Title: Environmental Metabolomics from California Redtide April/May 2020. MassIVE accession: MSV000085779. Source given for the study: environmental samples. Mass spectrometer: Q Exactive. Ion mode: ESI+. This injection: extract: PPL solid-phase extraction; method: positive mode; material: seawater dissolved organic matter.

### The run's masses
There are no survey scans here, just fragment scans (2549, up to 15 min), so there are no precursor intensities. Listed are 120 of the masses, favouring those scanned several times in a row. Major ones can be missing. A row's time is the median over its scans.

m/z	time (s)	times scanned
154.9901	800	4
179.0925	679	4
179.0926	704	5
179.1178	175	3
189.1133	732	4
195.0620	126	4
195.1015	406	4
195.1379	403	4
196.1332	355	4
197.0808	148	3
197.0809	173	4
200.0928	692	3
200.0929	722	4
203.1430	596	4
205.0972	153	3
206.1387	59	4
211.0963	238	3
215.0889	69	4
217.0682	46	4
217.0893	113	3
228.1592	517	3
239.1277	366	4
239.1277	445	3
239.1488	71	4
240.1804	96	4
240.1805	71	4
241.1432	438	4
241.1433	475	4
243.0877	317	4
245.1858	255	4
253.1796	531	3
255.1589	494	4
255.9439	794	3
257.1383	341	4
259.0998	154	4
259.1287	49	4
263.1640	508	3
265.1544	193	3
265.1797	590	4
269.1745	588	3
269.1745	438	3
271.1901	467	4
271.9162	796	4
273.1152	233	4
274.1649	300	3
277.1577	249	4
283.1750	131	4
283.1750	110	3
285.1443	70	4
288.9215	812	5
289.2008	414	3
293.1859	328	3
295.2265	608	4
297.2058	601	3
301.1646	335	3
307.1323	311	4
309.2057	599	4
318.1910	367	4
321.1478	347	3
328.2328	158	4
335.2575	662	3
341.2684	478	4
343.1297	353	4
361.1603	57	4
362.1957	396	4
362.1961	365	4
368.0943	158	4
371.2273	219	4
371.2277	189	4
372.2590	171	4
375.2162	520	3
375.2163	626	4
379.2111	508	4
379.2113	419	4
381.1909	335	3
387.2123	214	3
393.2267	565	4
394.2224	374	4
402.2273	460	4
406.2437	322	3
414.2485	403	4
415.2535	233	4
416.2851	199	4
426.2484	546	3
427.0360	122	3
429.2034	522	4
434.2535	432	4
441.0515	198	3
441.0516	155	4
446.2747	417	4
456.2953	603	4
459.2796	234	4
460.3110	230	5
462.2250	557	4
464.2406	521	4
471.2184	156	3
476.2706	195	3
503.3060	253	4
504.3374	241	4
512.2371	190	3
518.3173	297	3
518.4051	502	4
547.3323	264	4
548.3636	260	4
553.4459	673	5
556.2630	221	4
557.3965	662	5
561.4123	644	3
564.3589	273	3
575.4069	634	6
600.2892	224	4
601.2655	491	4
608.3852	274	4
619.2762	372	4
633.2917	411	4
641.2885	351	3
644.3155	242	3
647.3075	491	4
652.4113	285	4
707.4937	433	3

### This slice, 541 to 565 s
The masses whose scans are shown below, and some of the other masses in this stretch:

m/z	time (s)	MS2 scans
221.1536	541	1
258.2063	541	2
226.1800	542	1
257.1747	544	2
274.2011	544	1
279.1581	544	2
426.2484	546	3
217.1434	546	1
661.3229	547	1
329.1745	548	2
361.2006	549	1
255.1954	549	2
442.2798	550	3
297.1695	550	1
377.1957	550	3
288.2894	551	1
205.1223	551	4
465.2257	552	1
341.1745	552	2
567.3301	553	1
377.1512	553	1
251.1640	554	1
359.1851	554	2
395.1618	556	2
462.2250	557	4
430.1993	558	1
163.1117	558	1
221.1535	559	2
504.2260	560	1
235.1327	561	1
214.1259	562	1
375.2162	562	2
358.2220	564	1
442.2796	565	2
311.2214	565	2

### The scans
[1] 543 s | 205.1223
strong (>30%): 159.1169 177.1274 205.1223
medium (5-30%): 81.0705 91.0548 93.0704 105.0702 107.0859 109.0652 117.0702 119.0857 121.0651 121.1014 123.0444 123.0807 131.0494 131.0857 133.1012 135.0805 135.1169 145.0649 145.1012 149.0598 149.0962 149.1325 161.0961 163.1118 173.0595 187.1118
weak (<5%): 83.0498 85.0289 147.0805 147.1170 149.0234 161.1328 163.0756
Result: Composition C13H17O2+; not identified further.
Assigned peaks:
m/z 81.0705 C6H9+
m/z 83.0498 C5H7O+
m/z 85.0289 C4H5O2+
m/z 91.0548 C7H7+
m/z 93.0704 C7H9+
m/z 105.0702 C8H9+
m/z 107.0859 C8H11+ (C5H6O2 lost)
m/z 109.0652 C7H9O+ (C6H8O lost)
m/z 117.0702 C9H9+ (C4H8O2 lost)
m/z 119.0857 C9H11+ (C4H6O2 lost)
m/z 121.0651 C8H9O+ (C5H8O lost)
m/z 123.0444 C7H7O2+ (C6H10 lost)
m/z 131.0494 C9H7O+ (C4H10O lost)
m/z 131.0857 C10H11+ (C3H6O2 lost)
m/z 135.0805 C9H11O+ (C4H6O lost)
m/z 135.1169 C10H15+ (C3H2O2 lost)
m/z 145.0649 C10H9O+ (C3H8O lost)
m/z 145.1012 C11H13+ (C2H4O2 lost)
m/z 147.0805 C10H11O+ (C3H6O lost)
m/z 147.1170 C11H15+ (C2H2O2 lost)
m/z 149.0598 C9H9O2+ (C4H8 lost)
m/z 149.0962 C10H13O+ (C3H4O lost)
m/z 149.1325 C11H17+ (C2O2 lost)
m/z 159.1169 C12H15+ (CH2O2 lost)
m/z 161.0961 C11H13O+ (C2H4O lost)
m/z 161.1328 C12H17+ (CO2 lost)
m/z 163.0756 C10H11O2+ (C3H6 lost)
m/z 163.1118 C11H15O+ (C2H2O lost)
m/z 177.1274 C12H17O+ (CO lost)
m/z 187.1118 C13H15O+ (H2O lost)
m/z 205.1223 precursor

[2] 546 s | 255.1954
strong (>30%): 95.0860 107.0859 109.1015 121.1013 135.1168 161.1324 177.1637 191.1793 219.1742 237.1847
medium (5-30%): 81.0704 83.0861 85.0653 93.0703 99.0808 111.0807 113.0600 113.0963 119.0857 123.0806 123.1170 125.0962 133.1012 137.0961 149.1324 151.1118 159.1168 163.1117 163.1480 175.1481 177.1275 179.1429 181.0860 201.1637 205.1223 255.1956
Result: Composition C15H27O3+; not identified further.
Assigned peaks:
m/z 81.0704 C6H9+
m/z 83.0861 C6H11+
m/z 85.0653 C5H9O+
m/z 93.0703 C7H9+
m/z 95.0860 C7H11+
m/z 99.0808 C6H11O+
m/z 107.0859 C8H11+
m/z 109.1015 C8H13+
m/z 111.0807 C7H11O+
m/z 113.0600 C6H9O2+
m/z 113.0963 C7H13O+
m/z 119.0857 C9H11+
m/z 123.1170 C9H15+
m/z 125.0962 C8H13O+
m/z 135.1168 C10H15+
m/z 137.0961 C9H13O+
m/z 149.1324 C11H17+
m/z 151.1118 C10H15O+
m/z 159.1168 C12H15+
m/z 161.1324 C12H17+
m/z 163.1480 C12H19+ (C3H8O3 lost)
m/z 175.1481 C13H19+
m/z 177.1275 C12H17O+
m/z 177.1637 C13H21+ (C2H6O3 lost)
m/z 179.1429 C12H19O+ (C3H8O2 lost)
m/z 191.1793 C14H23+ (CH2O2 + H2O lost)
m/z 201.1637 C15H21+ (3 H2O lost)
m/z 219.1742 C15H23O+ (2 H2O lost)
m/z 237.1847 C15H25O2+ (H2O lost)
m/z 255.1956 precursor

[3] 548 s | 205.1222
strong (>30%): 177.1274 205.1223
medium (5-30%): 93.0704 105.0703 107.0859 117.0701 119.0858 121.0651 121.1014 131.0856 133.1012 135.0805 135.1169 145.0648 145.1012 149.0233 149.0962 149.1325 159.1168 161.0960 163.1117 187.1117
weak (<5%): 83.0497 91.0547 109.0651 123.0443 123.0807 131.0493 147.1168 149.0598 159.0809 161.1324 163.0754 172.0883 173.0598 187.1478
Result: Composition C13H17O2+; not identified further.
Assigned peaks:
m/z 91.0547 C7H7+
m/z 93.0704 C7H9+
m/z 105.0703 C8H9+
m/z 107.0859 C8H11+ (C5H6O2 lost)
m/z 117.0701 C9H9+ (C4H8O2 lost)
m/z 119.0858 C9H11+ (C4H6O2 lost)
m/z 121.0651 C8H9O+ (C5H8O lost)
m/z 123.0443 C7H7O2+ (C6H10 lost)
m/z 131.0856 C10H11+ (C3H6O2 lost)
m/z 135.0805 C9H11O+ (C4H6O lost)
m/z 135.1169 C10H15+ (C3H2O2 lost)
m/z 145.0648 C10H9O+ (C3H8O lost)
m/z 145.1012 C11H13+ (C2H4O2 lost)
m/z 147.1168 C11H15+ (C2H2O2 lost)
m/z 149.0598 C9H9O2+ (C4H8 lost)
m/z 149.0962 C10H13O+ (C3H4O lost)
m/z 149.1325 C11H17+ (C2O2 lost)
m/z 159.1168 C12H15+ (CH2O2 lost)
m/z 161.0960 C11H13O+ (C2H4O lost)
m/z 161.1324 C12H17+ (CO2 lost)
m/z 163.0754 C10H11O2+ (C3H6 lost)
m/z 163.1117 C11H15O+ (C2H2O lost)
m/z 177.1274 C12H17O+ (CO lost)
m/z 187.1117 C13H15O+ (H2O lost)
m/z 205.1223 precursor

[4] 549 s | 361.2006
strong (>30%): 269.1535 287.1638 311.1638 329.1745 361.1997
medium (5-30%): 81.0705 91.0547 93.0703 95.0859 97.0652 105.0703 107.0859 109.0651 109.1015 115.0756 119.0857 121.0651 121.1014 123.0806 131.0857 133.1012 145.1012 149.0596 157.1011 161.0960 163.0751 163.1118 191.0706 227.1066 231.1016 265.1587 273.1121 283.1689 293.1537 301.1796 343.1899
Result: Composition C21H29O5+; not identified further.
Assigned peaks:
m/z 81.0705 C6H9+
m/z 91.0547 C7H7+
m/z 93.0703 C7H9+
m/z 95.0859 C7H11+
m/z 97.0652 C6H9O+
m/z 105.0703 C8H9+
m/z 107.0859 C8H11+
m/z 109.0651 C7H9O+
m/z 109.1015 C8H13+
m/z 115.0756 C6H11O2+
m/z 119.0857 C9H11+
m/z 121.0651 C8H9O+
m/z 131.0857 C10H11+
m/z 145.1012 C11H13+
m/z 149.0596 C9H9O2+
m/z 157.1011 C12H13+
m/z 161.0960 C11H13O+
m/z 163.0751 C10H11O2+
m/z 163.1118 C11H15O+
m/z 191.0706 C11H11O3+
m/z 227.1066 C15H15O2+
m/z 231.1016 C14H15O3+
m/z 265.1587 C19H21O+
m/z 269.1535 C18H21O2+ (C3H8O3 lost)
m/z 273.1121 C16H17O4+ (C5H12O lost)
m/z 283.1689 C19H23O2+ (C2H6O3 lost)
m/z 287.1638 C18H23O3+ (C3H6O2 lost)
m/z 293.1537 C20H21O2+
m/z 301.1796 C19H25O3+ (C2H4O2 lost)
m/z 311.1638 C20H23O3+
m/z 329.1745 C20H25O4+ (CH4O lost)
m/z 343.1899 C21H27O4+ (H2O lost)
m/z 361.1997 precursor

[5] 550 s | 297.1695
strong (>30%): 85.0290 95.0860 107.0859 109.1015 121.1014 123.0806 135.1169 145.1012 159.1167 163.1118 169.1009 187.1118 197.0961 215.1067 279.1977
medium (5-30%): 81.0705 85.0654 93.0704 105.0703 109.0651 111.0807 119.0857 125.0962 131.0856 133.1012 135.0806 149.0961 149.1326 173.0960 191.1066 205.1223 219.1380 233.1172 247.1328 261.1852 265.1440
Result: Likely formula C16H24O5 ([M+H]+, ion C16H25O5+).
Assigned peaks:
m/z 81.0705 C6H9+
m/z 85.0290 C4H5O2+
m/z 85.0654 C5H9O+
m/z 93.0704 C7H9+
m/z 95.0860 C7H11+
m/z 105.0703 C8H9+
m/z 107.0859 C8H11+
m/z 109.0651 C7H9O+
m/z 109.1015 C8H13+
m/z 111.0807 C7H11O+
m/z 119.0857 C9H11+
m/z 125.0962 C8H13O+
m/z 131.0856 C10H11+
m/z 135.0806 C9H11O+
m/z 135.1169 C10H15+
m/z 145.1012 C11H13+
m/z 149.0961 C10H13O+
m/z 149.1326 C11H17+
m/z 159.1167 C12H15+
m/z 163.1118 C11H15O+
m/z 169.1009 C13H13+
m/z 187.1118 C13H15O+
m/z 191.1066 C12H15O2+
m/z 197.0961 C14H13O+
m/z 205.1223 C13H17O2+ (C3H8O3 lost)
m/z 215.1067 C14H15O2+
m/z 219.1380 C14H19O2+ (C2H6O3 lost)
m/z 233.1172 C14H17O3+
m/z 247.1328 C15H19O3+
m/z 265.1440 C15H21O4+ (CH4O lost)

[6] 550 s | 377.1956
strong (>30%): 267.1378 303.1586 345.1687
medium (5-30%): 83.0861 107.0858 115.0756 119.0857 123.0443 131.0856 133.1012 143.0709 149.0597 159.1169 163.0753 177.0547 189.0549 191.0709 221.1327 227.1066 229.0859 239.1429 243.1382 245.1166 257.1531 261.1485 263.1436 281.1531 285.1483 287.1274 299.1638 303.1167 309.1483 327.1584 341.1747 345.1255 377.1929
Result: Likely formula C21H28O6 ([M+H]+, ion C21H29O6+).
Assigned peaks:
m/z 83.0861 C6H11+
m/z 107.0858 C8H11+
m/z 115.0756 C6H11O2+
m/z 119.0857 C9H11+
m/z 123.0443 C7H7O2+
m/z 131.0856 C10H11+
m/z 143.0709 C7H11O3+
m/z 149.0597 C9H9O2+
m/z 159.1169 C12H15+
m/z 163.0753 C10H11O2+
m/z 177.0547 C10H9O3+
m/z 189.0549 C11H9O3+
m/z 191.0709 C11H11O3+
m/z 227.1066 C15H15O2+
m/z 229.0859 C14H13O3+
m/z 239.1429 C17H19O+
m/z 243.1382 C16H19O2+
m/z 245.1166 C15H17O3+
m/z 257.1531 C17H21O2+
m/z 261.1485 C16H21O3+
m/z 263.1436 C19H19O+
m/z 267.1378 C18H19O2+
m/z 281.1531 C19H21O2+
m/z 285.1483 C18H21O3+ (C3H8O3 lost)
m/z 287.1274 C17H19O4+ (C4H10O2 lost)
m/z 299.1638 C19H23O3+ (C2H6O3 lost)
m/z 303.1586 C18H23O4+ (C3H6O2 lost)
m/z 309.1483 C20H21O3+
m/z 341.1747 C21H25O4+ (2 H2O lost)
m/z 377.1929 precursor

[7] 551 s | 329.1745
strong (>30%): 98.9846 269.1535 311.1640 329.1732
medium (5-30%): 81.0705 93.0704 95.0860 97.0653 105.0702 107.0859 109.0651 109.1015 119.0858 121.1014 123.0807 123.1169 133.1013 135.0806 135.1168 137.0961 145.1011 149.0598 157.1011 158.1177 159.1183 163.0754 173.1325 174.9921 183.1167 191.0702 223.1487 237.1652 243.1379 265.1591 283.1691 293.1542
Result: Composition C20H25O4+; not identified further.
Assigned peaks:
m/z 81.0705 C6H9+
m/z 93.0704 C7H9+
m/z 95.0860 C7H11+
m/z 97.0653 C6H9O+
m/z 105.0702 C8H9+
m/z 107.0859 C8H11+
m/z 109.0651 C7H9O+
m/z 109.1015 C8H13+
m/z 119.0858 C9H11+
m/z 123.1169 C9H15+
m/z 135.0806 C9H11O+
m/z 135.1168 C10H15+
m/z 137.0961 C9H13O+
m/z 145.1011 C11H13+
m/z 149.0598 C9H9O2+
m/z 157.1011 C12H13+
m/z 163.0754 C10H11O2+
m/z 173.1325 C13H17+
m/z 183.1167 C14H15+
m/z 191.0702 C11H11O3+
m/z 223.1487 C17H19+
m/z 243.1379 C16H19O2+ (C4H6O2 lost)
m/z 265.1591 C19H21O+ (CH2O2 + H2O lost)
m/z 269.1535 C18H21O2+ (C2H4O2 lost)
m/z 283.1691 C19H23O2+ (CH2O2 lost)
m/z 293.1542 C20H21O2+ (2 H2O lost)
m/z 311.1640 C20H23O3+ (H2O lost)
m/z 329.1732 precursor

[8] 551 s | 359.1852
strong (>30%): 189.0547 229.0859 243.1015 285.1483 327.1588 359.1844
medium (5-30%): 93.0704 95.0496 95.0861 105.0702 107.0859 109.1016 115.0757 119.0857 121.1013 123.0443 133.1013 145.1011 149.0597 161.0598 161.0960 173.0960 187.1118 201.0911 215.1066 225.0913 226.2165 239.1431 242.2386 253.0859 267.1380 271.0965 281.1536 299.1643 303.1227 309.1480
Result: Composition C21H27O5+; not identified further.
Assigned peaks:
m/z 93.0704 C7H9+
m/z 95.0496 C6H7O+
m/z 95.0861 C7H11+
m/z 105.0702 C8H9+
m/z 107.0859 C8H11+
m/z 109.1016 C8H13+
m/z 115.0757 C6H11O2+
m/z 119.0857 C9H11+
m/z 123.0443 C7H7O2+
m/z 145.1011 C11H13+
m/z 149.0597 C9H9O2+
m/z 161.0598 C10H9O2+
m/z 161.0960 C11H13O+
m/z 173.0960 C12H13O+
m/z 187.1118 C13H15O+
m/z 189.0547 C11H9O3+
m/z 201.0911 C13H13O2+
m/z 215.1066 C14H15O2+
m/z 225.0913 C15H13O2+
m/z 229.0859 C14H13O3+
m/z 239.1431 C17H19O+
m/z 243.1015 C15H15O3+
m/z 267.1380 C18H19O2+ (C3H8O3 lost)
m/z 271.0965 C16H15O4+ (C5H12O lost)
m/z 281.1536 C19H21O2+ (C2H6O3 lost)
m/z 285.1483 C18H21O3+ (C3H6O2 lost)
m/z 299.1643 C19H23O3+ (C2H4O2 lost)
m/z 303.1227 C17H19O5+ (C4H8 lost)
m/z 309.1480 C20H21O3+
m/z 327.1588 C20H23O4+ (CH4O lost)
m/z 359.1844 precursor

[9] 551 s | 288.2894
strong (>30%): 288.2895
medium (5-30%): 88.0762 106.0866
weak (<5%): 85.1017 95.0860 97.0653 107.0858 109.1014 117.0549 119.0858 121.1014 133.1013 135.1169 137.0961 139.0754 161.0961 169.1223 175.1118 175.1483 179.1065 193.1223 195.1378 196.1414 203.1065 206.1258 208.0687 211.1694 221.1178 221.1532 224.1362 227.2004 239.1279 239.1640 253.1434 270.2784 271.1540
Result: Composition C17H38NO2+; not identified further.
Assigned peaks:
m/z 85.1017 C6H13+
m/z 88.0762 C4H10NO+
m/z 95.0860 C7H11+
m/z 106.0866 C4H12NO2+
m/z 107.0858 C8H11+
m/z 109.1014 C8H13+
m/z 135.1169 C10H15+
m/z 288.2895 precursor

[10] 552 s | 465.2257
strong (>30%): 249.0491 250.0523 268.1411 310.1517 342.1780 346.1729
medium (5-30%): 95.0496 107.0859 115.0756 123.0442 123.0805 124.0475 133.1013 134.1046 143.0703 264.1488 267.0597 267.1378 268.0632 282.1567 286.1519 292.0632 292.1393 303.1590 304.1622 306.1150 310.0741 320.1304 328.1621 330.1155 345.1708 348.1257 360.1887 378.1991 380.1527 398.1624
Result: Low-mass fragments fit 143.0703 C7H11O3+, 123.0442 C7H7O2+, 115.0756 C6H11O2+, 107.0859 C8H11+, 95.0496 C6H7O+. No confident formula. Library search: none.

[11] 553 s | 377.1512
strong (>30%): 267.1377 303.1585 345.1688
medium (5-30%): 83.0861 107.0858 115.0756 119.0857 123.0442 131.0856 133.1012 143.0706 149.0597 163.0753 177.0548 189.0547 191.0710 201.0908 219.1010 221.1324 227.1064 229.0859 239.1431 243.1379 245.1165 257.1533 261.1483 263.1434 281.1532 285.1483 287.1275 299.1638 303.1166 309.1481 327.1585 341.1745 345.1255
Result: Likely calcium adduct ion: CaC18H27NO5+.

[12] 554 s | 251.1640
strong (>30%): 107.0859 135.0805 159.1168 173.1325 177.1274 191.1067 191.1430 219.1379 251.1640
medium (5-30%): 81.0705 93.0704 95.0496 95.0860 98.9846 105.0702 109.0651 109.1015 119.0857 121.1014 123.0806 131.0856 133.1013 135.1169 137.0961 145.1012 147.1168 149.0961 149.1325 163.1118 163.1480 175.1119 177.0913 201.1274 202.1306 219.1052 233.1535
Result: Likely formula C15H22O3 ([M+H]+, ion C15H23O3+).
Assigned peaks:
m/z 81.0705 C6H9+
m/z 93.0704 C7H9+
m/z 95.0496 C6H7O+
m/z 95.0860 C7H11+
m/z 105.0702 C8H9+
m/z 107.0859 C8H11+
m/z 109.0651 C7H9O+
m/z 109.1015 C8H13+
m/z 119.0857 C9H11+
m/z 131.0856 C10H11+
m/z 135.0805 C9H11O+
m/z 135.1169 C10H15+
m/z 137.0961 C9H13O+
m/z 145.1012 C11H13+
m/z 147.1168 C11H15+
m/z 149.0961 C10H13O+
m/z 149.1325 C11H17+
m/z 159.1168 C12H15+ (C3H8O3 lost)
m/z 163.1118 C11H15O+ (C4H8O2 lost)
m/z 163.1480 C12H19+ (C3H4O3 lost)
m/z 173.1325 C13H17+ (C2H6O3 lost)
m/z 175.1119 C12H15O+ (C3H8O2 lost)
m/z 177.0913 C11H13O2+ (C4H10O lost)
m/z 177.1274 C12H17O+ (C3H6O2 lost)
m/z 191.1067 C12H15O2+ (C3H8O lost)
m/z 191.1430 C13H19O+ (C2H4O2 lost)
m/z 201.1274 C14H17O+
m/z 219.1379 C14H19O2+ (CH4O lost)
m/z 233.1535 C15H21O2+ (H2O lost)
m/z 251.1640 precursor

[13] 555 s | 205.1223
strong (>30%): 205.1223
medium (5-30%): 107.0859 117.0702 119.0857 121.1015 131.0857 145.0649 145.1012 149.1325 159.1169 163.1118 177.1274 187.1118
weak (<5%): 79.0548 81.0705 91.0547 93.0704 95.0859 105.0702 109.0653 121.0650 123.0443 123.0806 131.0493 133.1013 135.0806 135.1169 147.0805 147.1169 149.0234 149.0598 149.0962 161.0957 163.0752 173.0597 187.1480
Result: Composition C13H17O2+; not identified further.
Assigned peaks:
m/z 79.0548 C6H7+
m/z 81.0705 C6H9+
m/z 91.0547 C7H7+
m/z 93.0704 C7H9+
m/z 95.0859 C7H11+
m/z 105.0702 C8H9+
m/z 107.0859 C8H11+ (C5H6O2 lost)
m/z 109.0653 C7H9O+ (C6H8O lost)
m/z 117.0702 C9H9+ (C4H8O2 lost)
m/z 119.0857 C9H11+ (C4H6O2 lost)
m/z 121.0650 C8H9O+ (C5H8O lost)
m/z 123.0443 C7H7O2+ (C6H10 lost)
m/z 131.0493 C9H7O+ (C4H10O lost)
m/z 131.0857 C10H11+ (C3H6O2 lost)
m/z 135.0806 C9H11O+ (C4H6O lost)
m/z 135.1169 C10H15+ (C3H2O2 lost)
m/z 145.0649 C10H9O+ (C3H8O lost)
m/z 145.1012 C11H13+ (C2H4O2 lost)
m/z 147.0805 C10H11O+ (C3H6O lost)
m/z 147.1169 C11H15+ (C2H2O2 lost)
m/z 149.0598 C9H9O2+ (C4H8 lost)
m/z 149.0962 C10H13O+ (C3H4O lost)
m/z 149.1325 C11H17+ (C2O2 lost)
m/z 159.1169 C12H15+ (CH2O2 lost)
m/z 161.0957 C11H13O+ (C2H4O lost)
m/z 163.0752 C10H11O2+ (C3H6 lost)
m/z 163.1118 C11H15O+ (C2H2O lost)
m/z 177.1274 C12H17O+ (CO lost)
m/z 187.1118 C13H15O+ (H2O lost)
m/z 205.1223 precursor

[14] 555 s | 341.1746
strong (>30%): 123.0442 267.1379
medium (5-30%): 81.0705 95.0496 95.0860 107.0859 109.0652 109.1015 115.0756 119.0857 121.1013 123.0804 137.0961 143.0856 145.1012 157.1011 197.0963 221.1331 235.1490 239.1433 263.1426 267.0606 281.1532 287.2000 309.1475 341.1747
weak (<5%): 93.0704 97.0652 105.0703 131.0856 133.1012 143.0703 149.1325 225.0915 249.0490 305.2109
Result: Composition C21H25O4+; not identified further.
Assigned peaks:
m/z 81.0705 C6H9+
m/z 93.0704 C7H9+
m/z 95.0496 C6H7O+
m/z 95.0860 C7H11+
m/z 97.0652 C6H9O+
m/z 105.0703 C8H9+
m/z 107.0859 C8H11+
m/z 109.0652 C7H9O+
m/z 109.1015 C8H13+
m/z 115.0756 C6H11O2+
m/z 119.0857 C9H11+
m/z 123.0442 C7H7O2+
m/z 131.0856 C10H11+
m/z 137.0961 C9H13O+
m/z 143.0703 C7H11O3+
m/z 143.0856 C11H11+
m/z 145.1012 C11H13+
m/z 149.1325 C11H17+
m/z 157.1011 C12H13+
m/z 197.0963 C14H13O+
m/z 221.1331 C17H17+
m/z 225.0915 C15H13O2+
m/z 235.1490 C18H19+
m/z 239.1433 C17H19O+
m/z 263.1426 C19H19O+ (C2H6O3 lost)
m/z 267.1379 C18H19O2+ (C3H6O2 lost)
m/z 281.1532 C19H21O2+ (C2H4O2 lost)
m/z 341.1747 precursor

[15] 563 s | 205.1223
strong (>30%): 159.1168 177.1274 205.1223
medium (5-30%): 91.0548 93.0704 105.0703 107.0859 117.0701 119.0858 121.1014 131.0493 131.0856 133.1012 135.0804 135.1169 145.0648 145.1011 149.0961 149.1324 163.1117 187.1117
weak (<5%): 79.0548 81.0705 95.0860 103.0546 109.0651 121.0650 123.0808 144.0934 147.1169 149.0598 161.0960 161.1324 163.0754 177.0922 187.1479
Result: Composition C13H17O2+; not identified further.
Assigned peaks:
m/z 79.0548 C6H7+
m/z 81.0705 C6H9+
m/z 91.0548 C7H7+
m/z 93.0704 C7H9+
m/z 95.0860 C7H11+
m/z 103.0546 C8H7+
m/z 105.0703 C8H9+
m/z 107.0859 C8H11+ (C5H6O2 lost)
m/z 109.0651 C7H9O+ (C6H8O lost)
m/z 117.0701 C9H9+ (C4H8O2 lost)
m/z 119.0858 C9H11+ (C4H6O2 lost)
m/z 121.0650 C8H9O+ (C5H8O lost)
m/z 131.0493 C9H7O+ (C4H10O lost)
m/z 131.0856 C10H11+ (C3H6O2 lost)
m/z 135.0804 C9H11O+ (C4H6O lost)
m/z 135.1169 C10H15+ (C3H2O2 lost)
m/z 144.0934 C11H12+•
m/z 145.0648 C10H9O+ (C3H8O lost)
m/z 145.1011 C11H13+ (C2H4O2 lost)
m/z 147.1169 C11H15+ (C2H2O2 lost)
m/z 149.0598 C9H9O2+ (C4H8 lost)
m/z 149.0961 C10H13O+ (C3H4O lost)
m/z 149.1324 C11H17+ (C2O2 lost)
m/z 159.1168 C12H15+ (CH2O2 lost)
m/z 161.0960 C11H13O+ (C2H4O lost)
m/z 161.1324 C12H17+ (CO2 lost)
m/z 163.0754 C10H11O2+ (C3H6 lost)
m/z 163.1117 C11H15O+ (C2H2O lost)
m/z 177.0922 C11H13O2+ (C2H4 lost)
m/z 177.1274 C12H17O+ (CO lost)
m/z 187.1117 C13H15O+ (H2O lost)
m/z 205.1223 precursor

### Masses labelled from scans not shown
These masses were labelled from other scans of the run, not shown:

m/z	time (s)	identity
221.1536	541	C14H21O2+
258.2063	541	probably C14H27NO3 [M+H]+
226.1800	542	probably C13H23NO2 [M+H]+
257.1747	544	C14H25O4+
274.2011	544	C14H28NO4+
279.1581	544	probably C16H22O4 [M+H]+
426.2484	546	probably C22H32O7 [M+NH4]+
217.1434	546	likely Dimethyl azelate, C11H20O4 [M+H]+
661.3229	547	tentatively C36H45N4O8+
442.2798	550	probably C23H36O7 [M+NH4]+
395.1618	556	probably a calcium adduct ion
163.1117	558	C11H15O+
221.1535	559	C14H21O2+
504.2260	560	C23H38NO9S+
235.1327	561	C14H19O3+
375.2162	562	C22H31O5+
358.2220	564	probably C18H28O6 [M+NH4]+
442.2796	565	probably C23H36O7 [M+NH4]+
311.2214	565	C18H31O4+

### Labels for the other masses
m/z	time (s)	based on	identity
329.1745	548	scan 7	C20H25O4+
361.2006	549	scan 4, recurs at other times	C21H29O5+ (perhaps background, or a peak's tail)
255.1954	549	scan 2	C15H27O3+
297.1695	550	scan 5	probably C16H24O5 [M+H]+
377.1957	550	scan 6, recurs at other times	probably C21H28O6 [M+H]+ (perhaps background, or a peak's tail)
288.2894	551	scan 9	C17H38NO2+
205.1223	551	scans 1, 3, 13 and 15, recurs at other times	C13H17O2+ (perhaps background, or a peak's tail)
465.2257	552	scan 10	unassigned
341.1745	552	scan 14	C21H25O4+
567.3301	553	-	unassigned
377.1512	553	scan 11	probably a calcium adduct ion
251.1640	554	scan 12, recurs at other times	probably C15H22O3 [M+H]+ (perhaps background, or a peak's tail)
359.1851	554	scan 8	C21H27O5+
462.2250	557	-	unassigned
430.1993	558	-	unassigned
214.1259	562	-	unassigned